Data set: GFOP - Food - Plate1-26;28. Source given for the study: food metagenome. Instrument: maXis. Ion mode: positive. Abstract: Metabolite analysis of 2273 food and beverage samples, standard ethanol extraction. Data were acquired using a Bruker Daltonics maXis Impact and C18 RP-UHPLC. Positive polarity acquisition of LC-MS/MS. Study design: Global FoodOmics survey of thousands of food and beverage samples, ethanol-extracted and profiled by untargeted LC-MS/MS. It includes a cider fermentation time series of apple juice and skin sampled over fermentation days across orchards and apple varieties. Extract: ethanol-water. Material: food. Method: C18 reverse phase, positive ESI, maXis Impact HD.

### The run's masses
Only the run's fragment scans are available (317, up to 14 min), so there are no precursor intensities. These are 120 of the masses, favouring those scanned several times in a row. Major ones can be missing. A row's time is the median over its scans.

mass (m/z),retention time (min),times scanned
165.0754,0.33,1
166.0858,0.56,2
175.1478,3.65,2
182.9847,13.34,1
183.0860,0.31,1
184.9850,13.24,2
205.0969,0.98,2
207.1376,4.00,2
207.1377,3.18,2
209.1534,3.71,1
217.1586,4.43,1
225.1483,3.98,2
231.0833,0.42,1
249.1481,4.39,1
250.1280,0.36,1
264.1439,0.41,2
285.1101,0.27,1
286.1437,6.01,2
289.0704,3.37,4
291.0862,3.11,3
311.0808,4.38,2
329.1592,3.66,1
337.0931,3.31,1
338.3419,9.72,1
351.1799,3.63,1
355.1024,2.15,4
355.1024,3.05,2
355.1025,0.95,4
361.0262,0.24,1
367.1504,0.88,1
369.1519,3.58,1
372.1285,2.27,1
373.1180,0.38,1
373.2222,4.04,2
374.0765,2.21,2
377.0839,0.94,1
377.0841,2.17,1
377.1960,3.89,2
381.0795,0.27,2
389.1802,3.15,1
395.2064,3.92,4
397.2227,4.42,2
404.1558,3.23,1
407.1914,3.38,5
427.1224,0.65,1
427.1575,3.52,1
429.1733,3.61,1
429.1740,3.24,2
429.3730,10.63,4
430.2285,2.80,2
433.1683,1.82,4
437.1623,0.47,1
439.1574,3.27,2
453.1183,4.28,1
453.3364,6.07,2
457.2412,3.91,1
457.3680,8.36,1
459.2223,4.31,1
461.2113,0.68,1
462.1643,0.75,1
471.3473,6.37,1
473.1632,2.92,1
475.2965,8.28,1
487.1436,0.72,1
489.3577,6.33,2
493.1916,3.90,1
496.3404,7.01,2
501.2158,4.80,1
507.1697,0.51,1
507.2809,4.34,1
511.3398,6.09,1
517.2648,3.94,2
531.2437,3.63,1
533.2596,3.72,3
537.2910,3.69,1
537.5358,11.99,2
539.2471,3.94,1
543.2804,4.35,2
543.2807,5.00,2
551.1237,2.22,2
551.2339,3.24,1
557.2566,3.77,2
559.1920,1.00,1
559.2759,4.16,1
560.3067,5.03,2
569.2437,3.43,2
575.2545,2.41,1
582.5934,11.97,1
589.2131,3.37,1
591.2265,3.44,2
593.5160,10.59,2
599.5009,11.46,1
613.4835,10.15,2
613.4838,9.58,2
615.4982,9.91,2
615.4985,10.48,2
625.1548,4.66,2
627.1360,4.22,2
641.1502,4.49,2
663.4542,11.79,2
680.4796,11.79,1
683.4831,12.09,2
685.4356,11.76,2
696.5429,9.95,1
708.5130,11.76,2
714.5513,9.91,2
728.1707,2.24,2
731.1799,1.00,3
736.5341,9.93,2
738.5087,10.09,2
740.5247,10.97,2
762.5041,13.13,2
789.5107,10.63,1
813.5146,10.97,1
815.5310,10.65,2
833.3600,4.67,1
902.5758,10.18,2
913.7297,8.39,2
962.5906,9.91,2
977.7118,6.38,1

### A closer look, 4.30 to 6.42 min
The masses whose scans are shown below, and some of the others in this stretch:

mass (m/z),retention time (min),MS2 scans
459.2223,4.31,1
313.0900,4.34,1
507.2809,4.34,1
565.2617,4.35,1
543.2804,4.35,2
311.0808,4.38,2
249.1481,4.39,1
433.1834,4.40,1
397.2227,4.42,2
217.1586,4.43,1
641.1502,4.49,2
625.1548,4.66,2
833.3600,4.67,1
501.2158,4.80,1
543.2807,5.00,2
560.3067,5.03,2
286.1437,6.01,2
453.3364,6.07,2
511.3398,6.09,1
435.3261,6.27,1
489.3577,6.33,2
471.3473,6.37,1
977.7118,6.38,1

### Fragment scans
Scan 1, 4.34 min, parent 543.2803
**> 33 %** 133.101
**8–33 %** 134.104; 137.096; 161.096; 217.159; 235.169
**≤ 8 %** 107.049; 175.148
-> Fragments with one fitting formula: 137.096 C9H13O+, 133.101 C10H13+.

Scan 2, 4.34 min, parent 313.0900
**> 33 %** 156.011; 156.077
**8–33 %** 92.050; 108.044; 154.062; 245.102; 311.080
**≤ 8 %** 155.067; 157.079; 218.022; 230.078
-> Best ion formula, uncertain: C12H18NaO8+. This scan alone may not settle the call.

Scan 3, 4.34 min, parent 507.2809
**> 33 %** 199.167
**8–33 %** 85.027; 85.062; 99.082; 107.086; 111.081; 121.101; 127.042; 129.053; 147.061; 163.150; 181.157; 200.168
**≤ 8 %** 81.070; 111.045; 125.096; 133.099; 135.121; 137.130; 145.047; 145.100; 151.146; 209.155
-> Fragments with one fitting formula: 125.096 C8H13O+, 121.101 C9H13+, 111.081 C7H11O+, 107.086 C8H11+, 81.070 C6H9+.

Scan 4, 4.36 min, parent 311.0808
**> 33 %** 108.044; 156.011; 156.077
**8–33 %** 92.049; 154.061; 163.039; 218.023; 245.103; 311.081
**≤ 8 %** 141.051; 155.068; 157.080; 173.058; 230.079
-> Likely Sulfadimethoxine, COc1cc(NS(=O)(=O)c2ccc(N)cc2)nc(OC)n1 (C12H14N4O4S, [M+H]+). Confidence 0.79.
Peak assignments:
- 92.049 C6H6N+ (piece *c1ccc(N)cc1)
- 108.044 C6H6NO+
- 154.061 C6H8N3O2+ (piece *Nc1cc(OC)nc(OC)n1)
- 156.011 C6H6NO2S+ (piece *S(=O)(=O)c1ccc(N)cc1)
- 156.077 C6H10N3O2+ (piece *Nc1cc(OC)nc(OC)n1)
- 163.039 C9H7O3+ (loss of C3H8N4OS)
- 218.023 C6H8N3O4S+ (piece *S(=O)(=O)Nc1cc(OC)nc(OC)n1)
- 245.103 C12H13N4O2+ (loss of H2O2S)
- 311.081 C12H15N4O4S+ (precursor)
Ranked candidates for C12H14N4O4S [M+H]+:
- Sulfadimethoxine, COc1cc(NS(=O)(=O)c2ccc(N)cc2)nc(OC)n1, p=79%
- sulphamoprine, COc1cc(OC)nc(NS(=O)(=O)c2ccc(N)cc2)n1, p=9%
- Sulfadoxine, COc1ncnc(NS(=O)(=O)c2ccc(N)cc2)c1OC, p=5%
- not listed, p=7%

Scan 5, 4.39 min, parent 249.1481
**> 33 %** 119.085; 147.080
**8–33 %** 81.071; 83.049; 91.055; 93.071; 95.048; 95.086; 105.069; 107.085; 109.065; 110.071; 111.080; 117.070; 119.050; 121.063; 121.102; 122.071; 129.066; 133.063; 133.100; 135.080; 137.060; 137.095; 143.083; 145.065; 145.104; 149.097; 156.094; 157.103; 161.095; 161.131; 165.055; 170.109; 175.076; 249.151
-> C15H21O3+; most likely C15H20O3 as [M+H]+. No structure assigned. This scan alone may not settle the call. Confidence 0.85.
Peak assignments:
- 83.049 C5H7O+ (loss of C10H14O2)
- 93.071 C7H9+ (loss of C8H12O3)
- 95.086 C7H11+ (loss of C8H10O3)
- 105.069 C8H9+ (loss of C7H12O3)
- 107.085 C8H11+ (loss of C7H10O3)
- 109.065 C7H9O+ (loss of C8H12O2)
- 111.080 C7H11O+ (loss of C8H10O2)
- 117.070 C9H9+ (loss of C6H12O3)
- 119.085 C9H11+ (loss of C6H10O3)
- 135.080 C9H11O+ (loss of C6H10O2)
- 137.060 C8H9O2+ (loss of C7H12O)
- 137.095 C9H13O+ (loss of C6H8O2)
- 145.065 C10H9O+ (loss of C5H12O2)
- 147.080 C10H11O+ (loss of C5H10O2)
- 161.131 C12H17+ (loss of C3H4O3)
- 165.055 C9H9O3+ (loss of C6H12)
- 175.076 C11H11O2+ (loss of C4H10O)

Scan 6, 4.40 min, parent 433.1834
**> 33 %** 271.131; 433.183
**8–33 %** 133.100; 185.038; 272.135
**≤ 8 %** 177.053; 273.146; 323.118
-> The ion is C21H30NaO8+. Confidence 0.98.
Peak assignments:
- 271.131 C15H20NaO3+ (loss of C6H10O5)
- 273.146 C15H22NaO3+ (loss of C6H8O5)
- 433.183 C21H30NaO8+ (precursor)

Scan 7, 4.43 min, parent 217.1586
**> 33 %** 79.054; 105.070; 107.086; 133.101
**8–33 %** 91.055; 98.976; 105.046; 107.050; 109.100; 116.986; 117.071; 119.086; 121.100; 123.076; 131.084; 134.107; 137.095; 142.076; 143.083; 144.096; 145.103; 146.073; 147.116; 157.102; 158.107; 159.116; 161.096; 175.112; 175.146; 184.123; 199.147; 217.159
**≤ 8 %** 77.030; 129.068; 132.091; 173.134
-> The ion is C15H21O+. Confidence 1.00.
Peak assignments:
- 79.054 C6H7+ (loss of C9H14O)
- 91.055 C7H7+ (loss of C8H14O)
- 105.070 C8H9+ (loss of C7H12O)
- 107.086 C8H11+ (loss of C7H10O)
- 109.100 C8H13+ (loss of C7H8O)
- 119.086 C9H11+ (loss of C6H10O)
- 121.100 C9H13+ (loss of C6H8O)
- 131.084 C10H11+ (loss of C5H10O)
- 133.101 C10H13+ (loss of C5H8O)
- 137.095 C9H13O+ (loss of C6H8)
- 146.073 C10H10O+•
- 147.116 C11H15+ (loss of C4H6O)
- 157.102 C12H13+ (loss of C3H8O)
- 159.116 C12H15+ (loss of C3H6O)
- 161.096 C11H13O+ (loss of C4H8)
- 175.112 C12H15O+ (loss of C3H6)
- 199.147 C15H19+ (loss of H2O)
- 217.159 C15H21O+ (precursor)

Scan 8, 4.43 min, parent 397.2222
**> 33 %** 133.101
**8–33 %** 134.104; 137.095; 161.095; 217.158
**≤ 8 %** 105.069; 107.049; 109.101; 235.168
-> Level 3: related to the [M+H-H2O]+ ion of a known compound, CC(=O)CCC1=C(C)C(OC2OC(CO)C(O)C(O)C2O)C(O)CC1(C)C, with +C2H2 (+26.0157 Da). Ion formula C21H33O7+. Treat the relationship as a lead only.
Peak assignments:
- 105.069 C8H9+
- 107.049 C7H7O+
- 109.101 C8H13+
- 133.101 C10H13+
- 137.095 C9H13O+
- 161.095 C11H13O+
- 217.158 C15H21O+ (loss of C6H12O6)
- 235.168 C15H23O2+ (loss of C6H10O5)

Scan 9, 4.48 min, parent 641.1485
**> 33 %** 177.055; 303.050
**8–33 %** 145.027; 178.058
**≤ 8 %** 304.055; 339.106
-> The ion is C31H29O15+. Confidence 0.99.
Peak assignments:
- 177.055 C10H9O3+
- 303.050 C15H11O7+
- 339.106 C16H19O8+

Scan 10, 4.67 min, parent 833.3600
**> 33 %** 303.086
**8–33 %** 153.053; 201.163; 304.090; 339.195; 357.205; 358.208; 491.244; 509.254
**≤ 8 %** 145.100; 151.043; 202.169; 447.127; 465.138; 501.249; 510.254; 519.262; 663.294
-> Precursor loses C12H20O10 to 509.254. Fragments with one fitting formula: 145.100 C11H13+.

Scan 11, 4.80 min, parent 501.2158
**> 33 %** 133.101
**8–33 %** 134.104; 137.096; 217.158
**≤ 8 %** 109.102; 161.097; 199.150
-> Fragments with one fitting formula: 133.101 C10H13+, 109.102 C8H13+.

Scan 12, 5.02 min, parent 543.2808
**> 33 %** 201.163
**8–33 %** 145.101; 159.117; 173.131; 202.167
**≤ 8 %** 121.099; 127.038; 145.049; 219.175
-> Best ion formula, uncertain: C27H43O11+. Confidence 0.76.
Peak assignments:
- 127.038 C6H7O3+
- 145.049 C6H9O4+
- 145.101 C11H13+
- 159.117 C12H15+
- 173.131 C13H17+
- 201.163 C15H21+
- 219.175 C15H23O+

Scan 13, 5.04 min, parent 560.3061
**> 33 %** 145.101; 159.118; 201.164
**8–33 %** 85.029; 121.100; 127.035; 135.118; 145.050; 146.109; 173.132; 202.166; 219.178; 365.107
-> Best ion formula, uncertain: C27H46NO11+. Confidence 0.63.
Peak assignments:
- 85.029 C4H5O2+
- 121.100 C9H13+
- 145.050 C6H9O4+
- 145.101 C11H13+
- 146.109 C11H14+•
- 173.132 C13H17+
- 201.164 C15H21+
- 365.107 C14H21O11+ (loss of C13H25N)

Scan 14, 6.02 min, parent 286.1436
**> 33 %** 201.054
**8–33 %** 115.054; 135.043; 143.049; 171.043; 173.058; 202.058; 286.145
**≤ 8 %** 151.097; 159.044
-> [M+H]+, C17H19NO3, O=C(C=CC=Cc1ccc2c(c1)OCO2)N1CCCCC1, Piperine [level 2].
Peak assignments:
- 115.054 C9H7+ (loss of C8H13NO3)
- 135.043 C8H7O2+ (loss of C9H13NO)
- 143.049 C10H7O+ (loss of C7H13NO2)
- 159.044 C10H7O2+ (loss of C7H13NO)
- 171.043 C11H7O2+ (loss of C6H13NO)
- 201.054 C12H9O3+ (piece *C(=O)C=CC=Cc1ccc2c(c1)OCO2)
- 286.145 C17H20NO3+ (precursor)

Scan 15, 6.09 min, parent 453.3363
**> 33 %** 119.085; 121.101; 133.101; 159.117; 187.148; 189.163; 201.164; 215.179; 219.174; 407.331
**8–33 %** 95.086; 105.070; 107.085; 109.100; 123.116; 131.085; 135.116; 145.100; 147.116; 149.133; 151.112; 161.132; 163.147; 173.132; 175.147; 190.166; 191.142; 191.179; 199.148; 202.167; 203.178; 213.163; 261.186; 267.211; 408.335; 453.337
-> The ion is C30H45O3+. Confidence 1.00.
Peak assignments:
- 95.086 C7H11+
- 105.070 C8H9+
- 107.085 C8H11+
- 109.100 C8H13+
- 119.085 C9H11+
- 121.101 C9H13+
- 123.116 C9H15+
- 131.085 C10H11+
- 133.101 C10H13+
- 135.116 C10H15+
- 145.100 C11H13+
- 147.116 C11H15+
- 151.112 C10H15O+
- 159.117 C12H15+
- 161.132 C12H17+
- 163.147 C12H19+
- 173.132 C13H17+
- 175.147 C13H19+
- 187.148 C14H19+
- 189.163 C14H21+
- 191.142 C13H19O+
- 191.179 C14H23+
- 199.148 C15H19+
- 201.164 C15H21+
- 213.163 C16H21+
- 215.179 C16H23+
- 219.174 C15H23O+
- 267.211 C20H27+ (loss of C10H18O3)
- 407.331 C29H43O+ (loss of CH2O2)
- 453.337 C30H45O3+ (precursor)

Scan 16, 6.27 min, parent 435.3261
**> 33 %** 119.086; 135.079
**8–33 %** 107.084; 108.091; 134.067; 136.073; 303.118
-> Best ion formula, uncertain: C30H43O2+. Confidence 0.66.
Peak assignments:
- 107.084 C8H11+
- 119.086 C9H11+

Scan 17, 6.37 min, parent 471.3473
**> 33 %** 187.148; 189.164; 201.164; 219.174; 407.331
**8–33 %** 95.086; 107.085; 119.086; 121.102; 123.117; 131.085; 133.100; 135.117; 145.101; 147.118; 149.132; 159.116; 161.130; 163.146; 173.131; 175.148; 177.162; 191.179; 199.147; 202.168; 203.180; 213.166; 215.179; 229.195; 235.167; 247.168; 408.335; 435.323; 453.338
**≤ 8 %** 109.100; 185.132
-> The ion is C30H47O4+. Confidence 1.00. Likely class: Prenol lipids.
Peak assignments:
- 107.085 C8H11+
- 119.086 C9H11+
- 121.102 C9H13+
- 123.117 C9H15+
- 131.085 C10H11+
- 133.100 C10H13+
- 135.117 C10H15+
- 145.101 C11H13+
- 149.132 C11H17+
- 159.116 C12H15+
- 175.148 C13H19+
- 185.132 C14H17+
- 187.148 C14H19+
- 189.164 C14H21+
- 191.179 C14H23+
- 199.147 C15H19+
- 201.164 C15H21+
- 203.180 C15H23+
- 215.179 C16H23+
- 219.174 C15H23O+
- 229.195 C17H25+
- 247.168 C16H23O2+
- 407.331 C29H43O+ (loss of CH2O2 + H2O)
- 435.323 C30H43O2+ (loss of 2 H2O)

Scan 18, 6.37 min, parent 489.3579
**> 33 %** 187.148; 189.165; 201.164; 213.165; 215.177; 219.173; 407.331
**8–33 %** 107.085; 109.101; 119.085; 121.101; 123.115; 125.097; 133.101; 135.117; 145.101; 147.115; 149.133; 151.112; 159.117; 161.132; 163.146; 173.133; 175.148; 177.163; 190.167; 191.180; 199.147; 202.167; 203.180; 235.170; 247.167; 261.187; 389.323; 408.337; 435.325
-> [M+H]+ of C30H48O5; probably euscaphic acid, CC1CCC2(C(=O)O)CCC3(C)C(=CCC4C5(C)CC(O)C(O)C(C)(C)C5CCC43C)C2C1(C)O or a near isomer. Confidence 0.89.
Peak assignments:
- 107.085 C8H11+
- 109.101 C8H13+
- 119.085 C9H11+
- 121.101 C9H13+
- 125.097 C8H13O+
- 133.101 C10H13+
- 135.117 C10H15+
- 145.101 C11H13+
- 149.133 C11H17+
- 151.112 C10H15O+
- 159.117 C12H15+
- 161.132 C12H17+
- 175.148 C13H19+
- 177.163 C13H21+
- 187.148 C14H19+
- 191.180 C14H23+
- 199.147 C15H19+
- 201.164 C15H21+
- 203.180 C15H23+
- 219.173 C15H23O+
- 247.167 C16H23O2+
- 407.331 C29H43O+
- 435.325 C30H43O2+ (loss of 3 H2O)
Ranked candidates for C30H48O5 [M+H]+:
- euscaphic acid, CC1CCC2(C(=O)O)CCC3(C)C(=CCC4C5(C)CC(O)C(O)C(C)(C)C5CCC43C)C2C1(C)O, p=40%
- arjunic acid, CC1(C)CCC2(C(=O)O)CCC3(C)C(=CCC4C5(C)CC(O)C(O)C(C)(C)C5CCC43C)C2C1O, p=7%
- CC(C(=O)O)C1(O)CCC2C3=CCC4C5(C)CC(O)C(O)C(C)(C)C5CCC4(C)C3(C)CCC21C, p=4%
- CC1(C)CCC2(C(=O)O)CCC3(C)C(=CCC4C5(C)CC(O)C(O)C(C)(C)C5CCC43C)C2(O)C1, p=4%
- not listed, p=45%

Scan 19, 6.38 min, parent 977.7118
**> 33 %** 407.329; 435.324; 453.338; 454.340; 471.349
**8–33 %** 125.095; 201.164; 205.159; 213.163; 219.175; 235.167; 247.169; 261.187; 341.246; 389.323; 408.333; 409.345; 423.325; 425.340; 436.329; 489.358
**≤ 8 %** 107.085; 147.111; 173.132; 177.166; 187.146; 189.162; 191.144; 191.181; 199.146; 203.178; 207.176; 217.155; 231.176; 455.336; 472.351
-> Elutes with scan 18, and the two masses fit one molecule, C30H48O5, as [M+H]+ there and [2M+H]+ here. That would make the ion C60H97O10+.

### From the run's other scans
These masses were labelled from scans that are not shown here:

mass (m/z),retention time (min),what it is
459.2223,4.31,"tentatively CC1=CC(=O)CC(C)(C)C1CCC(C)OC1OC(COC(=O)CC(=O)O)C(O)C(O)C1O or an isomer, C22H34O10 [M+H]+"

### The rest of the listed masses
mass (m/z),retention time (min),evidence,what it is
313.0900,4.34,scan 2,tentatively C12H18NaO8+
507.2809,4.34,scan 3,unlabelled
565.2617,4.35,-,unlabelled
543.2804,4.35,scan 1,unlabelled
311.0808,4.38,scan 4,"likely Sulfadimethoxine, C12H14N4O4S [M+H]+, often an added standard"
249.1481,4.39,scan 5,probably C15H20O3 [M+H]+
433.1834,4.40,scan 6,C21H30NaO8+
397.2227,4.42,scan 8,C21H33O7+
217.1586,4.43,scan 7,C15H21O+
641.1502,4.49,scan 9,C31H29O15+
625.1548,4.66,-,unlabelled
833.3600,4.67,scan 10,unlabelled
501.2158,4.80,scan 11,unlabelled
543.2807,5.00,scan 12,tentatively C27H43O11+
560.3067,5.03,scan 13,tentatively C27H46NO11+
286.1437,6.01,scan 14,"putatively Piperine, C17H19NO3 [M+H]+"
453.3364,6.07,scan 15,C30H45O3+
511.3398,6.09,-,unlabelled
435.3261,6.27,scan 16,tentatively C30H43O2+
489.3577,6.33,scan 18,"likely euscaphic acid or an isomer, C30H48O5 [M+H]+"
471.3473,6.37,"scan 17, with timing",probably [M+H-H2O]+ of the molecule that gives 489.3577 (likely euscaphic acid or an isomer)
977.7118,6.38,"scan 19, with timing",probably [2M+H]+ of the molecule that gives 489.3577 (likely euscaphic acid or an isomer)

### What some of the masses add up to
- At 6.33 min, 3 masses probably come from one molecule, likely euscaphic acid or an isomer (C30H48O5): 489.3577 [M+H]+, 471.3473 [M+H-H2O]+ and 977.7118 [2M+H]+.